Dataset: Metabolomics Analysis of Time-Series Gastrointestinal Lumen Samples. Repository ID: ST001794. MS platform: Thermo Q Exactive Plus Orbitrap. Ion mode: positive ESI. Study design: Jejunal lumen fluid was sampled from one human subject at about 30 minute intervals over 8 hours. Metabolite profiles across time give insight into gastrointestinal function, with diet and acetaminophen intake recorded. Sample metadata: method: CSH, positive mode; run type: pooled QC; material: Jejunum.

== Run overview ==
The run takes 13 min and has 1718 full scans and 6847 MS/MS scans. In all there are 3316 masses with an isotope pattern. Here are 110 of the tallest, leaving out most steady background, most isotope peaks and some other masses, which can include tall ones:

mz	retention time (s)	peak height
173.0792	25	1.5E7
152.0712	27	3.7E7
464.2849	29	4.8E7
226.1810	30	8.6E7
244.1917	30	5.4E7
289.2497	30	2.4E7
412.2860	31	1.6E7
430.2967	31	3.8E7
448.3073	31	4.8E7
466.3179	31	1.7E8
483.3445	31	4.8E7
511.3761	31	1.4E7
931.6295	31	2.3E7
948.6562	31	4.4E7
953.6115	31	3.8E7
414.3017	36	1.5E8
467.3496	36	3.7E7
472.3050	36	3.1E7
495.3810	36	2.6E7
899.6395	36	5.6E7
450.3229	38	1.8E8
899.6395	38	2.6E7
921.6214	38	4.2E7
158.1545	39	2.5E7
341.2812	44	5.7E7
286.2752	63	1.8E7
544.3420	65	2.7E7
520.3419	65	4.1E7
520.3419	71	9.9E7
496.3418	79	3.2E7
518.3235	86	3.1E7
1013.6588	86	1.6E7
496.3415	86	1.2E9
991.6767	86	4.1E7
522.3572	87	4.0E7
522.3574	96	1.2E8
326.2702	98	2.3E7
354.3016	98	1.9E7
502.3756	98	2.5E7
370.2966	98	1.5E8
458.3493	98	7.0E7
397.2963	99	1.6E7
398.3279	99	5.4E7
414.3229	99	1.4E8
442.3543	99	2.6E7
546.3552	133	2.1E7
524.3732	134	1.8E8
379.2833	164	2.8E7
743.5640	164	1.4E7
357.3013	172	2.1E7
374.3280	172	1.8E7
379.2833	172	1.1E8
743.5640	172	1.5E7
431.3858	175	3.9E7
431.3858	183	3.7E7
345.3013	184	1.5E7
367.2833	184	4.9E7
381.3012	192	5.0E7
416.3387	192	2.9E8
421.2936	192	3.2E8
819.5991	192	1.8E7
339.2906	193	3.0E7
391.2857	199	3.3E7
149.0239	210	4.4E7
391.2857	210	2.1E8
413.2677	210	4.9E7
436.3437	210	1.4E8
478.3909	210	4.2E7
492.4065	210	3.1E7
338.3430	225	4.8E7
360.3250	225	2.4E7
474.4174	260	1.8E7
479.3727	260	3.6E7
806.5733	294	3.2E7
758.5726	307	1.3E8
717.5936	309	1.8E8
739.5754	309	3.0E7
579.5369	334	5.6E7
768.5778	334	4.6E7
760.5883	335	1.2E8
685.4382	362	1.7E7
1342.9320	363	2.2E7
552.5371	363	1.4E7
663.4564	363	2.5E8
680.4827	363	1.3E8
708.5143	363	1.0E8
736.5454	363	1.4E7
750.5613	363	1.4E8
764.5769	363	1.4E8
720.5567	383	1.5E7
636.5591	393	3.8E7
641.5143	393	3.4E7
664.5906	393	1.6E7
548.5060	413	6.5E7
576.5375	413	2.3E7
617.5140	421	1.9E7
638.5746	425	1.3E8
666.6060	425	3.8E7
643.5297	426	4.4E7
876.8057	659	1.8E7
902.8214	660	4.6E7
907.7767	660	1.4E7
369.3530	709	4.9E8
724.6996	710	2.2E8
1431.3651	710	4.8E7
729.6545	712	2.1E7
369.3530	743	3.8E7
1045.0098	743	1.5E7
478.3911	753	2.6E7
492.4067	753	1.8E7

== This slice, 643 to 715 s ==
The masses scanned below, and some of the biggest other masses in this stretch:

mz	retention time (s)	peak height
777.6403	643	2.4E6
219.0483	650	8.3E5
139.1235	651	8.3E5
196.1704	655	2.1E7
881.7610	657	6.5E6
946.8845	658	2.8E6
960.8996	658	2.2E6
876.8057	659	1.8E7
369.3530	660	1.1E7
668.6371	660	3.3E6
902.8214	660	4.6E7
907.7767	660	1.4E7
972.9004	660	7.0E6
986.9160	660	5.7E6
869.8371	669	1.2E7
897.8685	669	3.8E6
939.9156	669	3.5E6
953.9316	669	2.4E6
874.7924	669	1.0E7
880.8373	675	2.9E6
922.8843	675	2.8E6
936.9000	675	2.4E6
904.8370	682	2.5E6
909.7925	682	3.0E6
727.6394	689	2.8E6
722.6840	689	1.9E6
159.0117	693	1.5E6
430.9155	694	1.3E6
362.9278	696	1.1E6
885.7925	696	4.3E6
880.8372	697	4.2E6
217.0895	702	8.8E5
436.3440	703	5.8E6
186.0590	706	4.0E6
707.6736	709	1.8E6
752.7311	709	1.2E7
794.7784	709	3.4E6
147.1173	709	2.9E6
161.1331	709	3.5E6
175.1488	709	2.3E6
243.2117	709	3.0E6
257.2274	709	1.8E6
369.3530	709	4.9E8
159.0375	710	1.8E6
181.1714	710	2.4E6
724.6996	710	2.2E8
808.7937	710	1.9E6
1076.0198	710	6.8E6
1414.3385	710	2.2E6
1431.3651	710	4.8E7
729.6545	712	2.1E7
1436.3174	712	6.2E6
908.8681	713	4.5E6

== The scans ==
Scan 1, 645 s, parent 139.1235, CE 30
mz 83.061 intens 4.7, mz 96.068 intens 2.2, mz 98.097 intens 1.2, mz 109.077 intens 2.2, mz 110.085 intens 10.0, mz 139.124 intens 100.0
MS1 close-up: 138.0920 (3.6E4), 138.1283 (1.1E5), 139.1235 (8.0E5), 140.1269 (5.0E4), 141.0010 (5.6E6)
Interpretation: The ion is C8H15N2+.
Chance of each structure:
C4mim, CCCCn1cc[n+](C)c1 as [M]+ 0.20
5-butan-2-yl-2-methyl-1H-imidazole, CCC(C)c1cnc(C)[nH]1 as [M+H]+ 0.09
5-butan-2-yl-1-methylimidazole, CCC(C)c1cncn1C as [M+H]+ 0.05
something else 0.66
Annotated peaks:
83.061 = C4H7N2+ (loss of C4H8)
98.097 = C6H12N+ (loss of C2H3N)
109.077 = C6H9N2+ (loss of C2H6)
139.124 = C8H15N2+ (precursor)

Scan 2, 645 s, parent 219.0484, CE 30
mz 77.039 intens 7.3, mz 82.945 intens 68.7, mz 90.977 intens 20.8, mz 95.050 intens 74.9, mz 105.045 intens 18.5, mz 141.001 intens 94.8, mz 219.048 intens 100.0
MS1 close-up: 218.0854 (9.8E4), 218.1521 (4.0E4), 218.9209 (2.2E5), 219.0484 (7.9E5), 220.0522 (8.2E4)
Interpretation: [M+H]+ of C12H10O2S: Diphenylsulfone, O=S(=O)(c1ccccc1)c1ccccc1. Likely class: Benzene and substituted derivatives.
Chance of each structure for C12H10O2S [M+H]+:
Diphenylsulfone, O=S(=O)(c1ccccc1)c1ccccc1 0.91
something else 0.09
Annotated peaks:
77.039 = C6H5+ phenyl
95.050 = C6H7O+
141.001 = C6H5O2S+ (piece *S(=O)(=O)c1ccccc1)
219.048 = C12H11O2S+ (precursor)

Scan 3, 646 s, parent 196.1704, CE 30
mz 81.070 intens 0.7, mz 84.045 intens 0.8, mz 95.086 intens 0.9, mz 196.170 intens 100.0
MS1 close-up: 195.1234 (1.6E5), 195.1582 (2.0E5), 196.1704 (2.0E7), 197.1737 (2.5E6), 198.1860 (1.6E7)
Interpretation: The ion is C12H22NO+.
Annotated peaks:
81.070 = C6H9+
84.045 = C4H6NO+
95.086 = C7H11+
196.170 = C12H22NO+ (precursor)

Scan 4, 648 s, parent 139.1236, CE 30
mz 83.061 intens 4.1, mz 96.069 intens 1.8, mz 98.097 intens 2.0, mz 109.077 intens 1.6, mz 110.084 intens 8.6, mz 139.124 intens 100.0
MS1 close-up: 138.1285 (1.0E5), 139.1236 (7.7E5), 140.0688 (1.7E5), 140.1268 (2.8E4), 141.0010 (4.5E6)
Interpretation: The ion is C8H15N2+.
Chance of each structure:
C4mim, CCCCn1cc[n+](C)c1 as [M]+ 0.20
5-butan-2-yl-2-methyl-1H-imidazole, CCC(C)c1cnc(C)[nH]1 as [M+H]+ 0.09
5-butan-2-yl-1-methylimidazole, CCC(C)c1cncn1C as [M+H]+ 0.05
something else 0.66
Annotated peaks:
83.061 = C4H7N2+ (loss of C4H8)
98.097 = C6H12N+ (loss of C2H3N)
109.077 = C6H9N2+ (loss of C2H6)
139.124 = C8H15N2+ (precursor)

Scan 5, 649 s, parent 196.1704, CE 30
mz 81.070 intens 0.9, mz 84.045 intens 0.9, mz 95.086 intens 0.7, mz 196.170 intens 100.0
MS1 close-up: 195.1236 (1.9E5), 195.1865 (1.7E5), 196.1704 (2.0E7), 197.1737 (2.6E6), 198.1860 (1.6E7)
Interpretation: The ion is C12H22NO+.
Annotated peaks:
81.070 = C6H9+
84.045 = C4H6NO+
95.086 = C7H11+
196.170 = C12H22NO+ (precursor)

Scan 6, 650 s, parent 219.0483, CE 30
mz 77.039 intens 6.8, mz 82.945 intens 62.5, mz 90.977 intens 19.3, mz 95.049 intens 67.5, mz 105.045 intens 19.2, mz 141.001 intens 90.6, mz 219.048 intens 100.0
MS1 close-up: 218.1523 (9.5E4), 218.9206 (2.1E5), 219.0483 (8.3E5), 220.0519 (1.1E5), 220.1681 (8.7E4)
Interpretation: [M+H]+ of C12H10O2S: Diphenylsulfone, O=S(=O)(c1ccccc1)c1ccccc1. Likely class: Benzene and substituted derivatives.
Chance of each structure for C12H10O2S [M+H]+:
Diphenylsulfone, O=S(=O)(c1ccccc1)c1ccccc1 0.91
something else 0.09
Annotated peaks:
77.039 = C6H5+ phenyl
95.049 = C6H7O+
141.001 = C6H5O2S+ (piece *S(=O)(=O)c1ccccc1)
219.048 = C12H11O2S+ (precursor)

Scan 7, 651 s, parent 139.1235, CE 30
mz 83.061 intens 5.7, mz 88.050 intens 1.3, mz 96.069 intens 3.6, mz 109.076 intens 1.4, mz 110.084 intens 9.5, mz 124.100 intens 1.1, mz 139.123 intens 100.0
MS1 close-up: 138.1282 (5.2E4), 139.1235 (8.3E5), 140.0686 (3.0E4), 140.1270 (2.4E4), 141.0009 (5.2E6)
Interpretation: The ion is C8H15N2+.
Chance of each structure:
C4mim, CCCCn1cc[n+](C)c1 as [M]+ 0.20
5-butan-2-yl-2-methyl-1H-imidazole, CCC(C)c1cnc(C)[nH]1 as [M+H]+ 0.09
5-butan-2-yl-1-methylimidazole, CCC(C)c1cncn1C as [M+H]+ 0.05
something else 0.66
Annotated peaks:
83.061 = C4H7N2+ (loss of C4H8)
109.076 = C6H9N2+ (loss of C2H6)
139.123 = C8H15N2+ (precursor)

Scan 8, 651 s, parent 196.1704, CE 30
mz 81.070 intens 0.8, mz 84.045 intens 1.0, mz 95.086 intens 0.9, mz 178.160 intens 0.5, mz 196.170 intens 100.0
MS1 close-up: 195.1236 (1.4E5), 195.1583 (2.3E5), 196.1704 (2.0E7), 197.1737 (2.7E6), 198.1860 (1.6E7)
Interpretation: The ion is C12H22NO+.
Annotated peaks:
81.070 = C6H9+
84.045 = C4H6NO+
95.086 = C7H11+
178.160 = C12H20N+ (loss of H2O)
196.170 = C12H22NO+ (precursor)

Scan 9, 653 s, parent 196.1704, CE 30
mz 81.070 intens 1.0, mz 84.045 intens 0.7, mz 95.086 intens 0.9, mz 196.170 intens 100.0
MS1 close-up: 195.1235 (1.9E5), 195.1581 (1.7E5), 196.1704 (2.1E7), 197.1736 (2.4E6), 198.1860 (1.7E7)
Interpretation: The ion is C12H22NO+.
Annotated peaks:
81.070 = C6H9+
84.045 = C4H6NO+
95.086 = C7H11+
196.170 = C12H22NO+ (precursor)

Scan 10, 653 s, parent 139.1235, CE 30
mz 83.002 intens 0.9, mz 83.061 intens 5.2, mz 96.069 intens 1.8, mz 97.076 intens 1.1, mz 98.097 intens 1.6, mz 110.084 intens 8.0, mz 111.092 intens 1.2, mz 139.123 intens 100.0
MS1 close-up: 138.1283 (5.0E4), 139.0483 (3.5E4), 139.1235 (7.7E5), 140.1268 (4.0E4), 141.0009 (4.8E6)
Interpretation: The ion is C8H15N2+.
Annotated peaks:
83.061 = C4H7N2+ (loss of C4H8)
97.076 = C5H9N2+ (loss of C3H6)
98.097 = C6H12N+ (loss of C2H3N)
111.092 = C6H11N2+ (loss of C2H4)
139.123 = C8H15N2+ (precursor)

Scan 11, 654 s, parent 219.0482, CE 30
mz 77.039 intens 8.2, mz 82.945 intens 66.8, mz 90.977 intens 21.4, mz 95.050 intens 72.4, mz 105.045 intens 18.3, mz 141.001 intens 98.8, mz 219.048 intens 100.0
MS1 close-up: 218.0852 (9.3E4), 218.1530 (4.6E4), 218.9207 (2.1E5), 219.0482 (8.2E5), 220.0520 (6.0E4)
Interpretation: [M+H]+ of C12H10O2S: Diphenylsulfone, O=S(=O)(c1ccccc1)c1ccccc1. Likely class: Benzene and substituted derivatives.
Chance of each structure for C12H10O2S [M+H]+:
Diphenylsulfone, O=S(=O)(c1ccccc1)c1ccccc1 0.91
something else 0.09
Annotated peaks:
77.039 = C6H5+ phenyl
95.050 = C6H7O+
141.001 = C6H5O2S+ (piece *S(=O)(=O)c1ccccc1)
219.048 = C12H11O2S+ (precursor)

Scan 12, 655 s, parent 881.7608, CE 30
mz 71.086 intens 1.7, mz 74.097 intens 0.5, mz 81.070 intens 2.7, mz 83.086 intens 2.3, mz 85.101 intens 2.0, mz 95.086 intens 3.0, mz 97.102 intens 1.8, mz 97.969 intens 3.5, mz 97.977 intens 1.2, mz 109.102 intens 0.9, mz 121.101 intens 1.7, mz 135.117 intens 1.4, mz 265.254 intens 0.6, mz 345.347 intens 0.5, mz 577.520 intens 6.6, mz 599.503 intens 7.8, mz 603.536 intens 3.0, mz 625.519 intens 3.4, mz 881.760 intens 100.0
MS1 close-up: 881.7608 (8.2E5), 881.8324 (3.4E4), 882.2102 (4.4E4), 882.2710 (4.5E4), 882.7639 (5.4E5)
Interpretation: Likely formula C55H102O6 ([M+Na]+, ion C55H102NaO6+).
Annotated peaks:
71.086 = C5H11+
81.070 = C6H9+
83.086 = C6H11+
85.101 = C6H13+
95.086 = C7H11+
97.102 = C7H13+
109.102 = C8H13+
121.101 = C9H13+
135.117 = C10H15+
265.254 = C18H33O+
599.503 = C37H68NaO4+
603.536 = C39H71O4+
625.519 = C39H70NaO4+
881.760 = C55H102NaO6+ (precursor)

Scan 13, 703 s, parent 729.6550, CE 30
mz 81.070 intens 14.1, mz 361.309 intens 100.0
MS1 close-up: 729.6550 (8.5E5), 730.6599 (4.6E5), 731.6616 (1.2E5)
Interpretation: Likely the lipid CE 22:1 (C49H86O2, [M+Na]+).
Annotated peaks:
81.070 = C6H9+
361.309 = C22H42NaO2+

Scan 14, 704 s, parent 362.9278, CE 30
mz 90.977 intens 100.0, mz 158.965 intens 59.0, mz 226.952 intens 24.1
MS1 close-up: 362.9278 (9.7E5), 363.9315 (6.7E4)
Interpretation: Reads as salt cluster ion.

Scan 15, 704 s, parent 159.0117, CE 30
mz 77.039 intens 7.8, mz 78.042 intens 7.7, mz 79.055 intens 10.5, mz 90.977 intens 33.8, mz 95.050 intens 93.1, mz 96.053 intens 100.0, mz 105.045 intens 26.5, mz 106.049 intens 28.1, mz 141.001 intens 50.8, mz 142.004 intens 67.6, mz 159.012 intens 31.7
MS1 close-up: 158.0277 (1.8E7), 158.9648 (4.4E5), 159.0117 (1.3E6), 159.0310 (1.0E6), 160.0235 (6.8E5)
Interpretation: The ion is C6H7O3S+. Some main peaks are unassigned, so the spectrum may be mixed. The spectrum may be mixed.

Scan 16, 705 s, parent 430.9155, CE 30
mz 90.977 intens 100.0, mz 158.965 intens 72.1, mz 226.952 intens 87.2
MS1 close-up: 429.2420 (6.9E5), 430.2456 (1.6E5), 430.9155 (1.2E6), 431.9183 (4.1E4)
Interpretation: Reads as salt cluster ion.

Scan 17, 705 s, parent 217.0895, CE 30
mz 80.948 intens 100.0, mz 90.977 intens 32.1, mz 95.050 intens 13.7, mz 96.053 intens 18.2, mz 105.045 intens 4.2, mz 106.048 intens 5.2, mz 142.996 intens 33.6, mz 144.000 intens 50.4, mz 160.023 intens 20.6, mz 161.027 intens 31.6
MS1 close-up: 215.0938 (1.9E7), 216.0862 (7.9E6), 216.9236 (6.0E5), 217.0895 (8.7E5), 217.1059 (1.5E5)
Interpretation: Precursor loses C4H8 to 161.027. Low-mass fragments fit 95.050 C6H7O+.

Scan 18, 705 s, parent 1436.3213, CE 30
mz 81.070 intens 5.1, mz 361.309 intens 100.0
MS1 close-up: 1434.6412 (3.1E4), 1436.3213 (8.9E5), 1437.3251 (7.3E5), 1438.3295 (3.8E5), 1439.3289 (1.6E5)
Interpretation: Appears at about the same time as scan 13, and together they fit one molecule, C49H86O2, as [M+Na]+ there and [2M+Na]+ here. A weak lead: CE 22:1, C49H86O2, [2M+Na]+. Another ion of the same compound would help confirm this.
Annotated peaks:
81.070 = C6H9+
361.309 = C22H42NaO2+

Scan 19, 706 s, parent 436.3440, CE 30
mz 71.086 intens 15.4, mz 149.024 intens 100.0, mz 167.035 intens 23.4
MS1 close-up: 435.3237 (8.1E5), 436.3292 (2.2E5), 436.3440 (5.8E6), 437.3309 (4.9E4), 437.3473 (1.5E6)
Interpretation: Likely formula C26H42O4 ([M+NH4]+, ion C26H46NO4+). Likely class: Benzene and substituted derivatives.
Chance of each structure for C26H42O4 [M+NH4]+:
Dinonyl phthalate, CCCCCCCCCOC(=O)c1ccccc1C(=O)OCCCCCCCCC 0.11
Octyl decyl phthalate, CCCCCCCCCCOC(=O)c1ccccc1C(=O)OCCCCCCCC 0.05
1-O-heptyl 2-O-undecyl benzene-1,2-dicarboxylate, CCCCCCCCCCCOC(=O)c1ccccc1C(=O)OCCCCCCC 0.04
bis(2-ethylheptyl) benzene-1,2-dicarboxylate, CCCCCC(CC)COC(=O)c1ccccc1C(=O)OCC(CC)CCCCC 0.03
something else 0.77
Annotated peaks:
71.086 = C5H11+
149.024 = C8H5O3+
167.035 = C8H7O4+

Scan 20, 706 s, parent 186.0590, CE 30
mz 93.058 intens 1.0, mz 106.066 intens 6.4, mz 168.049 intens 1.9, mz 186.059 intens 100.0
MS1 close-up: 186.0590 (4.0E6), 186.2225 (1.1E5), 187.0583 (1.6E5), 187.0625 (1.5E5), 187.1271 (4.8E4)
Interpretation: Ion formula probably C8H12NO2S+. The call may need more than this one scan.
Annotated peaks:
93.058 = C6H7N+•
106.066 = C7H8N+ (loss of CH4O2S)
168.049 = C8H10NOS+ (loss of H2O)
186.059 = C8H12NO2S+ (precursor)

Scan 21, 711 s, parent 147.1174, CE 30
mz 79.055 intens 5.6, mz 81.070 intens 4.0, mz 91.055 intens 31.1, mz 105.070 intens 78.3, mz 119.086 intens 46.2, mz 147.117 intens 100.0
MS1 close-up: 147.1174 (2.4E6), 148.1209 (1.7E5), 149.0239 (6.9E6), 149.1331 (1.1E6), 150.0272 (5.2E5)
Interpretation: The ion is C11H15+.
Annotated peaks:
79.055 = C6H7+ (loss of C5H8)
81.070 = C6H9+ (loss of C5H6)
91.055 = C7H7+ (loss of C4H8)
105.070 = C8H9+ (loss of C3H6)
119.086 = C9H11+ (loss of C2H4)
147.117 = C11H15+ (precursor)

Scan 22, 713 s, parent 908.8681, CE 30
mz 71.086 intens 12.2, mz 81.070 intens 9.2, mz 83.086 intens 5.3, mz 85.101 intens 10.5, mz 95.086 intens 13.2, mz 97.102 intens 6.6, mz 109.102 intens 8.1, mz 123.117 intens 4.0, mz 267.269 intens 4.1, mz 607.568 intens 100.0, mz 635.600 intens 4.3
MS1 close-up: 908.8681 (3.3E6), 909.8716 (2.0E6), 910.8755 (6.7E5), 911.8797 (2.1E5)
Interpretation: triacylglycerol; TG 54:0; C57H110O6; [M+NH4]+. Only the total of carbons and double bonds is known.
Annotated peaks:
71.086 = C5H11+
81.070 = C6H9+
83.086 = C6H11+
85.101 = C6H13+
95.086 = C7H11+
97.102 = C7H13+
109.102 = C8H13+
123.117 = C9H15+
267.269 = C18H35O+
607.568 = C39H75O4+
635.600 = C41H79O4+

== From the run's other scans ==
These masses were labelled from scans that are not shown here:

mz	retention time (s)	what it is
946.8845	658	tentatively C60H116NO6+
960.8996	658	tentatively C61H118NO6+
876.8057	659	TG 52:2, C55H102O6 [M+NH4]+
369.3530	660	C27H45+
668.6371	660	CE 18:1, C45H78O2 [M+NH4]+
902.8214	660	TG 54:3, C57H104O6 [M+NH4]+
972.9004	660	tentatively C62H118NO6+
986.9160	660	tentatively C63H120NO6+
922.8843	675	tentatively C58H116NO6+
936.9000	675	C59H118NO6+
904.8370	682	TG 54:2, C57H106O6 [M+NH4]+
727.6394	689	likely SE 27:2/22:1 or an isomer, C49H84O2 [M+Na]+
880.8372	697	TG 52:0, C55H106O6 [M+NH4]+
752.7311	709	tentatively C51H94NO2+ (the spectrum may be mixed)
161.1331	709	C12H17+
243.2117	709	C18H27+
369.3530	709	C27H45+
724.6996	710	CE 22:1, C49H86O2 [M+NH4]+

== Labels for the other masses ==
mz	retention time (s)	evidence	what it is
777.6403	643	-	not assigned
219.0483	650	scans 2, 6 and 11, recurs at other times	Diphenylsulfone, C12H10O2S [M+H]+, usually a lab contaminant (perhaps background, or a peak's tail)
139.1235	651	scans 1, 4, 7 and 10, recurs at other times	C8H15N2+ (perhaps background, or a peak's tail)
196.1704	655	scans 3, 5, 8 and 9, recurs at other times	C12H22NO+ (perhaps background, or a peak's tail)
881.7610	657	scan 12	probably C55H102O6 [M+Na]+
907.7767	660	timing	probably [M+Na]+ of the molecule that gives 902.8214 (TG 54:3)
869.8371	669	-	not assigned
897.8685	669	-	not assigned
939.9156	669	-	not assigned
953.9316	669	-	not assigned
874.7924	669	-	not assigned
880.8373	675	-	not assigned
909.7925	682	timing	probably [M+Na]+ of the molecule that gives 904.8370 (TG 54:2)
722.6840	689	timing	probably [M+NH4]+ of the molecule that gives 727.6394 (likely SE 27:2/22:1 or an isomer)
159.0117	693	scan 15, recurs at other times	probably C6H7O3S+ (the spectrum may be mixed) (perhaps background, or a peak's tail)
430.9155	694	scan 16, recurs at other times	probably a salt cluster ion (perhaps background, or a peak's tail)
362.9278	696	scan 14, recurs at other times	probably a salt cluster ion (perhaps background, or a peak's tail)
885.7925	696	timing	probably [M+Na]+ of the molecule that gives 880.8372 (TG 52:0)
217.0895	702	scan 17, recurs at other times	not assigned (perhaps background, or a peak's tail)
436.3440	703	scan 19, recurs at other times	probably C26H42O4 [M+NH4]+ (perhaps background, or a peak's tail)
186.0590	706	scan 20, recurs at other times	tentatively C8H12NO2S+ (perhaps background, or a peak's tail)
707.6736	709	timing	probably [M+H]+ of the molecule that gives 724.6996 (CE 22:1)
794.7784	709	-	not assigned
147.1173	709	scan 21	C11H15+
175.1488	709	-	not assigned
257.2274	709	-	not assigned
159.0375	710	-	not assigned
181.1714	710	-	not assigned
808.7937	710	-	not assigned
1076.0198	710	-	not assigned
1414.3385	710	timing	probably [2M+H]+ of the molecule that gives 724.6996 (CE 22:1)
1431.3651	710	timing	probably [2M+NH4]+ of the molecule that gives 724.6996 (CE 22:1)
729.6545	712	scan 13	likely CE 22:1, C49H86O2 [M+Na]+
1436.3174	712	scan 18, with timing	probably [2M+Na]+ of the molecule that gives 729.6545 (likely CE 22:1)
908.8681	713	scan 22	TG 54:0, C57H110O6 [M+NH4]+

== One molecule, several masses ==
- At 660 s, 2 masses probably come from one molecule, TG 54:3 (C57H104O6): 902.8214 [M+NH4]+ and 907.7767 [M+Na]+.
- At 682 s, 2 masses probably come from one molecule, TG 54:2 (C57H106O6): 904.8370 [M+NH4]+ and 909.7925 [M+Na]+.
- At 689 s, 2 masses probably come from one molecule, likely SE 27:2/22:1 or an isomer (C49H84O2): 727.6394 [M+Na]+ and 722.6840 [M+NH4]+.
- At 697 s, 2 masses probably come from one molecule, TG 52:0 (C55H106O6): 880.8372 [M+NH4]+ and 885.7925 [M+Na]+.
- At 710 s, 4 masses probably come from one molecule, CE 22:1 (C49H86O2): 724.6996 [M+NH4]+, 707.6736 [M+H]+, 1414.3385 [2M+H]+ and 1431.3651 [2M+NH4]+.
- At 712 s, 2 masses probably come from one molecule, likely CE 22:1 (C49H86O2): 729.6545 [M+Na]+ and 1436.3174 [2M+Na]+.